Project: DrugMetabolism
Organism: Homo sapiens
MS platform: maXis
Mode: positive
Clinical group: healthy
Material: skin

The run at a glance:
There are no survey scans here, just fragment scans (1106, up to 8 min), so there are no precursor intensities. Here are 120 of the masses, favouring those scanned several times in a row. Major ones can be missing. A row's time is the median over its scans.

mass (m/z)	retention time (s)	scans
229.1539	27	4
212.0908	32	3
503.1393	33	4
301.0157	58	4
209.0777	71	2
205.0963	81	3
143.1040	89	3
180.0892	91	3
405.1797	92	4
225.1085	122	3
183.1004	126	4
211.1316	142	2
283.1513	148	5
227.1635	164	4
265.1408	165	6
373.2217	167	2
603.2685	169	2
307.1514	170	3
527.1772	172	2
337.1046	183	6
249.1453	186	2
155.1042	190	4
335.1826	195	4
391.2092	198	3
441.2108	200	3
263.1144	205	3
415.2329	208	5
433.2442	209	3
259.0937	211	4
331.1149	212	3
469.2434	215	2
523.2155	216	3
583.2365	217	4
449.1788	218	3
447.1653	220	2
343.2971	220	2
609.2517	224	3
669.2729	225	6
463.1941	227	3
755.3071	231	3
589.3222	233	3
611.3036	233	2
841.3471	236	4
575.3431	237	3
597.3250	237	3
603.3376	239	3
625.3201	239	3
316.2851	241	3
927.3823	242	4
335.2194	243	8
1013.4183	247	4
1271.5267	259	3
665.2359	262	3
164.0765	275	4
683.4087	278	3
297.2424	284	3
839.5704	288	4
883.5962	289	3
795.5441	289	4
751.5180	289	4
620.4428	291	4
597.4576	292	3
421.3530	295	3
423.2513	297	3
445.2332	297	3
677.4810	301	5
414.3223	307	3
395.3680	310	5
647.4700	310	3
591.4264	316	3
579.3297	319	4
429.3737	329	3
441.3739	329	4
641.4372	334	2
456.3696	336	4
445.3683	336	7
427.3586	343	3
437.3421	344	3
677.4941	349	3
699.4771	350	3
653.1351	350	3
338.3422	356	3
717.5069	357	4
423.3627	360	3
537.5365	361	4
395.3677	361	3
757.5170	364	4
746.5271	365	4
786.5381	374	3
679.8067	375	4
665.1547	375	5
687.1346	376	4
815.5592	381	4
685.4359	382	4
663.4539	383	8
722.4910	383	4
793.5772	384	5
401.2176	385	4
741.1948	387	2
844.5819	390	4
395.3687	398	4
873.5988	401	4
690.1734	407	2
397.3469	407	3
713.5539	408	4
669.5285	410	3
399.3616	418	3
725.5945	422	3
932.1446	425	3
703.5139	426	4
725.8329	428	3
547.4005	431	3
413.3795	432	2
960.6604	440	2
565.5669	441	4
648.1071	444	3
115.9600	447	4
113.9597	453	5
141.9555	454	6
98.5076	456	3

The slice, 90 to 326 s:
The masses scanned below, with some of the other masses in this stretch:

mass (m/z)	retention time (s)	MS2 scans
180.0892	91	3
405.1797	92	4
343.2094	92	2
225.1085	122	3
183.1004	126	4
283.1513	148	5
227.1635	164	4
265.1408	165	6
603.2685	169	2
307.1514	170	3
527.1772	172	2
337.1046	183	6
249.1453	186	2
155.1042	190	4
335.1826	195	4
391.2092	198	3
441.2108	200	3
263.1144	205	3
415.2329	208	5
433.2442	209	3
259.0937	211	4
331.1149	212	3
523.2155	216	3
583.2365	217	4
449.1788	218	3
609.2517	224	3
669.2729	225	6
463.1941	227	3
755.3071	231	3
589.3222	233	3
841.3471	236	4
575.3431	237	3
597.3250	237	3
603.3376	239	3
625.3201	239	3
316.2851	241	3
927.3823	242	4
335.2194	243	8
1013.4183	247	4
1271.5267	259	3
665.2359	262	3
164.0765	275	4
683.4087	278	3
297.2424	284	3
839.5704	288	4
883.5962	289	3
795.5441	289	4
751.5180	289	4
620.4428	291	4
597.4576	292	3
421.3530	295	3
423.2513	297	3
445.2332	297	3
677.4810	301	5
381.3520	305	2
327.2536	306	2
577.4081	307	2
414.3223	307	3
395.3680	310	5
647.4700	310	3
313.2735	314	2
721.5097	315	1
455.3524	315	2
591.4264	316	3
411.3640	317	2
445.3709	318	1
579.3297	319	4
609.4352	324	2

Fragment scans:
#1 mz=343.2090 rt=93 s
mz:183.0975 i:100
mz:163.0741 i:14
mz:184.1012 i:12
Ion formula C16H32NaO6+; adduct and structure open. Estimated probability 0.97.

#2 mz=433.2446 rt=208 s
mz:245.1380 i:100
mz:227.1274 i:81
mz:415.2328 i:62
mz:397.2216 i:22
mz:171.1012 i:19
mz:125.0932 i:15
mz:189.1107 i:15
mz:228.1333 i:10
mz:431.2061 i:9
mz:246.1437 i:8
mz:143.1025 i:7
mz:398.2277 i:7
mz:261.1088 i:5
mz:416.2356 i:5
Assigned product ions: 245.1380 C12H21O5+, 227.1274 C12H19O4+. Best ion formula, uncertain: C21H37O9+.

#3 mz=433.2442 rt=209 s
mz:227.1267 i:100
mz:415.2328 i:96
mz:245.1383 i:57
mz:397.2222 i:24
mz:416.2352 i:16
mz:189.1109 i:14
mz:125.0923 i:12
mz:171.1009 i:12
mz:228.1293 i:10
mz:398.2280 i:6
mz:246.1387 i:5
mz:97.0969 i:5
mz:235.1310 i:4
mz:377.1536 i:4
Best ion formula, uncertain: C21H37O9+.

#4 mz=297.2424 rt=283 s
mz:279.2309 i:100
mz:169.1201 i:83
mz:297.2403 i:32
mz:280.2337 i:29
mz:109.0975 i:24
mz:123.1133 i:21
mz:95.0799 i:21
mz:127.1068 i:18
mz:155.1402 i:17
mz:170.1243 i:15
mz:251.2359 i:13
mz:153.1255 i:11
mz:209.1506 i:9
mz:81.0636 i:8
Ion formula C18H33O3+; adduct and structure open. Estimated probability 1.00.

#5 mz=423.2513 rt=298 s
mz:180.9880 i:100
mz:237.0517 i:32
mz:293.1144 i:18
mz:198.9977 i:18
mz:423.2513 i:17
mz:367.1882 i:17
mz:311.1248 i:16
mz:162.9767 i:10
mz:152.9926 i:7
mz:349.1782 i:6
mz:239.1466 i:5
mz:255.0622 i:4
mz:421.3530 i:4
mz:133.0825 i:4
Fragments: 293.1144 C12H22O6P+, 237.0517 C8H14O6P+, 198.9977 C4H8O7P+, 180.9880 C4H6O6P+. Likely dibutyl 2-dibutoxyphosphorylbutanedioate, CCCCOC(=O)CC(C(=O)OCCCC)P(=O)(OCCCC)OCCCC (C20H39O7P, [M+H]+). Estimated probability 0.76.
Possible structures for C20H39O7P [M+H]+ (probability):
- dibutyl 2-dibutoxyphosphorylbutanedioate, CCCCOC(=O)CC(C(=O)OCCCC)P(=O)(OCCCC)OCCCC 76%
- not listed 24%

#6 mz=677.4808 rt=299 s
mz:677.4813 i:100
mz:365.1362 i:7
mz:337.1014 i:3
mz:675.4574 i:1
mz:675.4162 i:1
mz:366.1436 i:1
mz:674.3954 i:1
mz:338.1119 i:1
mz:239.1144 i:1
Best ion formula, uncertain: C34H70NaO11+. Another ion of the same compound would help confirm this.

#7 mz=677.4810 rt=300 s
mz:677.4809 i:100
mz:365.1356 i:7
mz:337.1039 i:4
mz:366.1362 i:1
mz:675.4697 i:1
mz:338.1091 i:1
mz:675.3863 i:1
Best ion formula, uncertain: C34H70NaO11+. Another ion of the same compound would help confirm this.

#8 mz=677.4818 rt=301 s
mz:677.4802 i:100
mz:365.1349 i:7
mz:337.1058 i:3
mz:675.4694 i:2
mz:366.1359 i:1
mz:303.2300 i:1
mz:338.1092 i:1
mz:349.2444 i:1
Best ion formula, uncertain: C34H70NaO11+. Another ion of the same compound would help confirm this.

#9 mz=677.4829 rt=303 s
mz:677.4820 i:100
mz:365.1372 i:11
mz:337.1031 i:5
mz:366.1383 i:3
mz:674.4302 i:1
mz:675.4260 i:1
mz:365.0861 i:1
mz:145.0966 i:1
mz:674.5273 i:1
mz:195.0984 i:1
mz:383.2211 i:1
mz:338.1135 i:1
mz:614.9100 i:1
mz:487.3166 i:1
Best ion formula, uncertain: C34H70NaO11+. Another ion of the same compound would help confirm this.

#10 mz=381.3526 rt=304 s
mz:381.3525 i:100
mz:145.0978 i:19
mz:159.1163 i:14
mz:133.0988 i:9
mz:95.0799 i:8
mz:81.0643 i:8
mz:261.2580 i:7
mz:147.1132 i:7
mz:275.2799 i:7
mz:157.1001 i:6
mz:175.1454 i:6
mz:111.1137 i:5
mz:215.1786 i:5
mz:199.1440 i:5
Best ion formula, uncertain: C28H45+. This scan alone may not settle the call.

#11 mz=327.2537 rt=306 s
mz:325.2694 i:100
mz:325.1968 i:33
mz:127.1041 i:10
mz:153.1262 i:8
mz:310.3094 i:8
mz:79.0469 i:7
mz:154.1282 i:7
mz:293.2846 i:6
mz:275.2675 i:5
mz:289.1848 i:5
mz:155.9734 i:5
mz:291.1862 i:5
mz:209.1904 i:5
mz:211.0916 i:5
Best ion formula, uncertain: C19H35O4+. This scan alone may not settle the call. Much of the strong signal is not assigned to this ion.

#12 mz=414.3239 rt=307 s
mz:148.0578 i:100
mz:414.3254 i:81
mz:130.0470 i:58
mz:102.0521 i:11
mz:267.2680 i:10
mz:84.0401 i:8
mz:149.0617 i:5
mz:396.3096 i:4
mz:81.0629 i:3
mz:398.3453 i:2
Best ion formula, uncertain: C23H44NO5+. This scan alone may not settle the call.

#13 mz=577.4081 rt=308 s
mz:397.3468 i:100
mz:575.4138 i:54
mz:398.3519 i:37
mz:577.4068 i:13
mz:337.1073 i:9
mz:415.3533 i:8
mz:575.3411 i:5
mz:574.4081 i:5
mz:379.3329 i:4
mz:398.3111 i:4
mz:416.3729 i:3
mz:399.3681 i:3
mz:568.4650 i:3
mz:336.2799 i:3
Best ion formula, uncertain: C34H57O7+. This scan alone may not settle the call. Estimated probability 0.78.
Possible structures for C34H56O7 [M+H]+ (probability):
- CC1CCC2(CC3CC4C5CCC6CC(OC7OC(CO)C(O)C(O)C7O)CCC6(C)C5CCC4(C)C3C2C)OC1 16%
- CC(C)C(C)CCC(C)C1CCC2C3CC=C4CC(OC5OC(CO)C(O)C(O)C5O)CCC4(C)C3C(=O)CC12C 10%
- not listed 74%

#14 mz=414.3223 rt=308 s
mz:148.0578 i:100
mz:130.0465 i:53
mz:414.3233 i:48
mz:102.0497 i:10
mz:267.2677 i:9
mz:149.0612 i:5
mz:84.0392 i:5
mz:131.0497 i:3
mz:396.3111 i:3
Best ion formula, uncertain: C23H44NO5+. The call may need more than this one scan. Much of the strong signal is not assigned to this ion.

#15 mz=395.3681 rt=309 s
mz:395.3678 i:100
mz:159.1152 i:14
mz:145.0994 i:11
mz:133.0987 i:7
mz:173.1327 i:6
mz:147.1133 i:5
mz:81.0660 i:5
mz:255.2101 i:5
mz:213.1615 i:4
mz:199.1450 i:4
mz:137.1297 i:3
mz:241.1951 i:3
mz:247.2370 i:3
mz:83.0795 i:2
Fragments: 173.1327 C13H17+, 159.1152 C12H15+, 145.0994 C11H13+. Best ion formula, uncertain: C29H47+. Estimated probability 0.88.
Possible structures (probability):
- Ikshusterol, CCC(CCC(C)C1CCC2C3C(O)C=C4CC(O)CCC4(C)C3CCC12C)C(C)C as [M+H-2H2O]+ 19%
- Stigmast-4-ene-3,6-diol, CCC(CCC(C)C1CCC2C3CC(O)C4=CC(O)CCC4(C)C3CCC12C)C(C)C as [M+H-2H2O]+ 4%
- CCC(CCC(C)C1CCC2C3C=CC4=CC=CCC4(C)C3CCC12C)C(C)C as [M+H]+ 4%
- not listed 73%

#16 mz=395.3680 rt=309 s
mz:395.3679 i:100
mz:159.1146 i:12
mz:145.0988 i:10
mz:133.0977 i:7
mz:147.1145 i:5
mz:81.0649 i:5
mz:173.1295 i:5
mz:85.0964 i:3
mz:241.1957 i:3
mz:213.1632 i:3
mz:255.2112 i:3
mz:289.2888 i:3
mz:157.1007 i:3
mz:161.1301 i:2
Fragment formulas: 241.1957 C18H25+, 213.1632 C16H21+, 159.1146 C12H15+, 147.1145 C11H15+. Best ion formula, uncertain: C29H47+. Estimated probability 0.88.
Possible structures (probability):
- Ikshusterol, CCC(CCC(C)C1CCC2C3C(O)C=C4CC(O)CCC4(C)C3CCC12C)C(C)C as [M+H-2H2O]+ 19%
- Stigmast-4-ene-3,6-diol, CCC(CCC(C)C1CCC2C3CC(O)C4=CC(O)CCC4(C)C3CCC12C)C(C)C as [M+H-2H2O]+ 4%
- CCC(CCC(C)C1CCC2C3C=CC4=CC=CCC4(C)C3CCC12C)C(C)C as [M+H]+ 4%
- not listed 73%

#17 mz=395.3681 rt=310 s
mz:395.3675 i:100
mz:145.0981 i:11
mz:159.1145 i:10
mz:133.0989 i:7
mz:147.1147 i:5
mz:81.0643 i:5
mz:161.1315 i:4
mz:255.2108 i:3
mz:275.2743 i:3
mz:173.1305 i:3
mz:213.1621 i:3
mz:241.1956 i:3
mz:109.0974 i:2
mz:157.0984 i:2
Best ion formula, uncertain: C29H47+. Estimated probability 0.88. Likely class: Steroids and steroid derivatives.
Possible structures (probability):
- Ikshusterol, CCC(CCC(C)C1CCC2C3C(O)C=C4CC(O)CCC4(C)C3CCC12C)C(C)C as [M+H-2H2O]+ 19%
- Stigmast-4-ene-3,6-diol, CCC(CCC(C)C1CCC2C3CC(O)C4=CC(O)CCC4(C)C3CCC12C)C(C)C as [M+H-2H2O]+ 4%
- CCC(CCC(C)C1CCC2C3C=CC4=CC=CCC4(C)C3CCC12C)C(C)C as [M+H]+ 4%
- not listed 73%

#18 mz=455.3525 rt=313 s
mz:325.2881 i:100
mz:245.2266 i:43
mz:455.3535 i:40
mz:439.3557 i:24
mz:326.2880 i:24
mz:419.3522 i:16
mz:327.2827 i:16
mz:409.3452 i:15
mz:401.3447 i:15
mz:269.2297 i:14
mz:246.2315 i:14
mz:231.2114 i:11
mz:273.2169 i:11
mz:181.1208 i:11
Ion formula C30H47O3+; adduct and structure open. Estimated probability 0.98.

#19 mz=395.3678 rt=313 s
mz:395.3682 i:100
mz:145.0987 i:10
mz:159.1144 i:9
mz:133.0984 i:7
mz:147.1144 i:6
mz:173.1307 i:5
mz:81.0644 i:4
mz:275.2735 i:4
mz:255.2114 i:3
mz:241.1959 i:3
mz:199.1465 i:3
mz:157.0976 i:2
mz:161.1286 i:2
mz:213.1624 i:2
Best ion formula, uncertain: C29H47+. This scan alone may not settle the call.

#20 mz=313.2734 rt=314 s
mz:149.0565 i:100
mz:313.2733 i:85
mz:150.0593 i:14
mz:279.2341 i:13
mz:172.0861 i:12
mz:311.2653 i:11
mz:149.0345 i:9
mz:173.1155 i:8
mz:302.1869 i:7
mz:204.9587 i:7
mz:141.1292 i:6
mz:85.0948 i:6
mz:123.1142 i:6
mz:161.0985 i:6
Best ion formula, uncertain: C19H37O3+. Another ion of the same compound would help confirm this.

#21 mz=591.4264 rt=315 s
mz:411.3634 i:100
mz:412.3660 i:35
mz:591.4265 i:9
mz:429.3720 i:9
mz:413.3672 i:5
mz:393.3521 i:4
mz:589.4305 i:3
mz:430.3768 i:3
C35H59O7+; most likely C35H58O7 as [M+H]+. No structure assigned. Estimated probability 0.95.
Possible structures for C35H58O7 [M+H]+ (probability):
- CCC(CCC(C)C1CCC2C3C(=O)C=C4CC(OC5OC(CO)C(O)C(O)C5O)CCC4(C)C3CCC12C)C(C)C 47%
- not listed 53%

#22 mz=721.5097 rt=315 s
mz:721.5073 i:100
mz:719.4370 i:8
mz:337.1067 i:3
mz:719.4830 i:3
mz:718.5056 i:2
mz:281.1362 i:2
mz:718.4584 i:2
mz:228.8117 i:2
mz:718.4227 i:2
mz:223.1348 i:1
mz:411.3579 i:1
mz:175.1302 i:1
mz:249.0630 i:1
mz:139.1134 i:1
Best ion formula, uncertain: C36H74NaO12+. Another ion of the same compound would help confirm this.

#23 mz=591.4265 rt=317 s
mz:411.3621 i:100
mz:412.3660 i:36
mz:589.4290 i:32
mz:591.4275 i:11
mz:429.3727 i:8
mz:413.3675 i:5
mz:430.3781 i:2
Fragment formulas: 429.3727 C29H49O2+, 411.3621 C29H47O+. C35H59O7+; most likely C35H58O7 as [M+H]+. No structure assigned. Estimated probability 0.95.
Possible structures for C35H58O7 [M+H]+ (probability):
- CCC(CCC(C)C1CCC2C3C(=O)C=C4CC(OC5OC(CO)C(O)C(O)C5O)CCC4(C)C3CCC12C)C(C)C 47%
- not listed 53%

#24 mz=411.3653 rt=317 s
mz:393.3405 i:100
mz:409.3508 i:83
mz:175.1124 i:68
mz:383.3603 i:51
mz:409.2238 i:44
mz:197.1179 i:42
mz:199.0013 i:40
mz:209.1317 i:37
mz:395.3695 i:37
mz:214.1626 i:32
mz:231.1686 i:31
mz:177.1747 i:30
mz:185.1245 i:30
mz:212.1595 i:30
Best ion formula, uncertain: C29H47O+. This scan alone may not settle the call.

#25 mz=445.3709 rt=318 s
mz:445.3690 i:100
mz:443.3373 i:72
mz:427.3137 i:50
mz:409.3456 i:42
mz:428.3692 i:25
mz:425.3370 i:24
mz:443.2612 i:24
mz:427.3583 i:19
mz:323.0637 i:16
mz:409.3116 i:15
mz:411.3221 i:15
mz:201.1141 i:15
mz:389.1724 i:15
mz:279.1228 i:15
Best ion formula, uncertain: C29H49O3+. This scan alone may not settle the call. Much of the strong signal is not assigned to this ion.

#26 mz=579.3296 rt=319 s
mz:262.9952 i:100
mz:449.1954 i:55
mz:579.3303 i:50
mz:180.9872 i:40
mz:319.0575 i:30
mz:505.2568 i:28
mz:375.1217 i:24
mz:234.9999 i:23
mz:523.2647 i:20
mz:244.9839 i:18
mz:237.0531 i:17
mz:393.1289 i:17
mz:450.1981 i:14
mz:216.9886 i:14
Peaks explained: 523.2647 C24H44O10P+, 505.2568 C24H42O9P+, 449.1954 C20H34O9P+, 180.9872 C4H6O6P+. Best ion formula, uncertain: C28H52O10P+. Estimated probability 0.67.

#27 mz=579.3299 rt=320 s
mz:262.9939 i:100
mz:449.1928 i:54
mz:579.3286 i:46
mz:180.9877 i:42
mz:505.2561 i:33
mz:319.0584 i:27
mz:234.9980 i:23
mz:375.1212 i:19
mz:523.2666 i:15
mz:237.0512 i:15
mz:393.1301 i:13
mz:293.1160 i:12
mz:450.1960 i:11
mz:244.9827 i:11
Assigned product ions: 449.1928 C20H34O9P+, 180.9877 C4H6O6P+. Best ion formula, uncertain: C28H52O10P+. Estimated probability 0.67.

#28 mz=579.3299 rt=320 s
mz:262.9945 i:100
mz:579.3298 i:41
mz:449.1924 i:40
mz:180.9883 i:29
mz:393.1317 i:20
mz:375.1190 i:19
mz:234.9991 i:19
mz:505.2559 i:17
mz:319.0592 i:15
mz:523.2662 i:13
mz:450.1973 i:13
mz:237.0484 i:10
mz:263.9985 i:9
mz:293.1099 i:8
Assigned ions: 449.1924 C20H34O9P+, 180.9883 C4H6O6P+. Best ion formula, uncertain: C28H52O10P+. Estimated probability 0.67.

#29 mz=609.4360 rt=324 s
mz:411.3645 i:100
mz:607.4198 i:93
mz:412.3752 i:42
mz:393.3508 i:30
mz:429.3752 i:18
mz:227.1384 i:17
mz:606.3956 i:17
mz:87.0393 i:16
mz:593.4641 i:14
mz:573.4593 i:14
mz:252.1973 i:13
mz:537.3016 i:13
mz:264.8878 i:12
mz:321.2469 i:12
Best ion formula, uncertain: C35H61O8+.

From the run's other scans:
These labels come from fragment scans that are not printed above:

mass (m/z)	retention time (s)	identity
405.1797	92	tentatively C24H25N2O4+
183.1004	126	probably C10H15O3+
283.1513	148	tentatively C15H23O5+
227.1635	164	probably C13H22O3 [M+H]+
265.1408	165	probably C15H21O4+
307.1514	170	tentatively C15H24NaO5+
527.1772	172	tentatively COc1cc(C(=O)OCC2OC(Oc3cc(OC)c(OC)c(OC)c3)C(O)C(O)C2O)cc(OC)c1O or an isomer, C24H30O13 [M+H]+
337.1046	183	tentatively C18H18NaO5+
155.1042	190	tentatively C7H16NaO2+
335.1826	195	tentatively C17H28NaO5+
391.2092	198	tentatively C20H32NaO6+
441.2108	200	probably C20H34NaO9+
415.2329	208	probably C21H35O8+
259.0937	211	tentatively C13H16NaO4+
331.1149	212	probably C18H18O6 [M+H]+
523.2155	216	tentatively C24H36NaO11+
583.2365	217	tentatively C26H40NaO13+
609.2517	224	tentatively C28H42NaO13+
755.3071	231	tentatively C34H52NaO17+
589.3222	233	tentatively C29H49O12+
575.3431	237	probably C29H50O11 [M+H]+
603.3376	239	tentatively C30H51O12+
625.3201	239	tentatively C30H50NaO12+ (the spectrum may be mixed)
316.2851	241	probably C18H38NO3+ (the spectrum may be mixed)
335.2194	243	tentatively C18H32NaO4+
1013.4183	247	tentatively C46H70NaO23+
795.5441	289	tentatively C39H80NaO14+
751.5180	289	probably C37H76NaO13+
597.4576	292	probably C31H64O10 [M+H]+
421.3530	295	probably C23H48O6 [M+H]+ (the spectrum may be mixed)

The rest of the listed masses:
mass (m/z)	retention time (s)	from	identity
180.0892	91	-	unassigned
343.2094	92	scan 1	C16H32NaO6+
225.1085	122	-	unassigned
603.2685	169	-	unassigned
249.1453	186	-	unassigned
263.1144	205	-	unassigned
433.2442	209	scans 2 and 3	tentatively C21H37O9+
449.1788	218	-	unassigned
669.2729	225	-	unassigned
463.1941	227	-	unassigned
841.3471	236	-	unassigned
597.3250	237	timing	probably [M+Na]+ of the molecule that gives 575.3431 (C29H50O11)
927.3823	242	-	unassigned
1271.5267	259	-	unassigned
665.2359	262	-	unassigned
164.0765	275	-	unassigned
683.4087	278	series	likely an ethoxylated polymer, in a series with steps of C2H4O
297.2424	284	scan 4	C18H33O3+
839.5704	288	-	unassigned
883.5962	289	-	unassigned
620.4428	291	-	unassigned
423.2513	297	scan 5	likely dibutyl 2-dibutoxyphosphorylbutanedioate, C20H39O7P [M+H]+, usually a lab contaminant
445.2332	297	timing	probably [M+Na]+ of the molecule that gives 423.2513 (likely dibutyl 2-dibutoxyphosphorylbutanedioate), usually a lab contaminant
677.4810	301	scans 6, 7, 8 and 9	tentatively C34H70NaO11+
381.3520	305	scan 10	tentatively C28H45+
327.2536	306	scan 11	tentatively C19H35O4+ (the spectrum may be mixed)
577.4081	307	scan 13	tentatively C34H57O7+
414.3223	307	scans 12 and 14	tentatively C23H44NO5+
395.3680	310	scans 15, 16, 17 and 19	tentatively C29H47+
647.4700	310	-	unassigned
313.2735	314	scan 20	tentatively C19H37O3+
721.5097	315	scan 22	tentatively C36H74NaO12+
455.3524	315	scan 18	C30H47O3+
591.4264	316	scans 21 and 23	probably C35H58O7 [M+H]+
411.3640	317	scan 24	tentatively C29H47O+
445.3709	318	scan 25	tentatively C29H49O3+ (the spectrum may be mixed)
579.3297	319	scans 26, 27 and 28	tentatively C28H52O10P+
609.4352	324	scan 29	tentatively C35H61O8+

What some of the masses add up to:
- At 237 s, 2 masses probably come from one molecule, C29H50O11: 575.3431 [M+H]+ and 597.3250 [M+Na]+.
- At 297 s, 2 masses probably come from one molecule, likely dibutyl 2-dibutoxyphosphorylbutanedioate (C20H39O7P), usually a lab contaminant: 423.2513 [M+H]+ and 445.2332 [M+Na]+.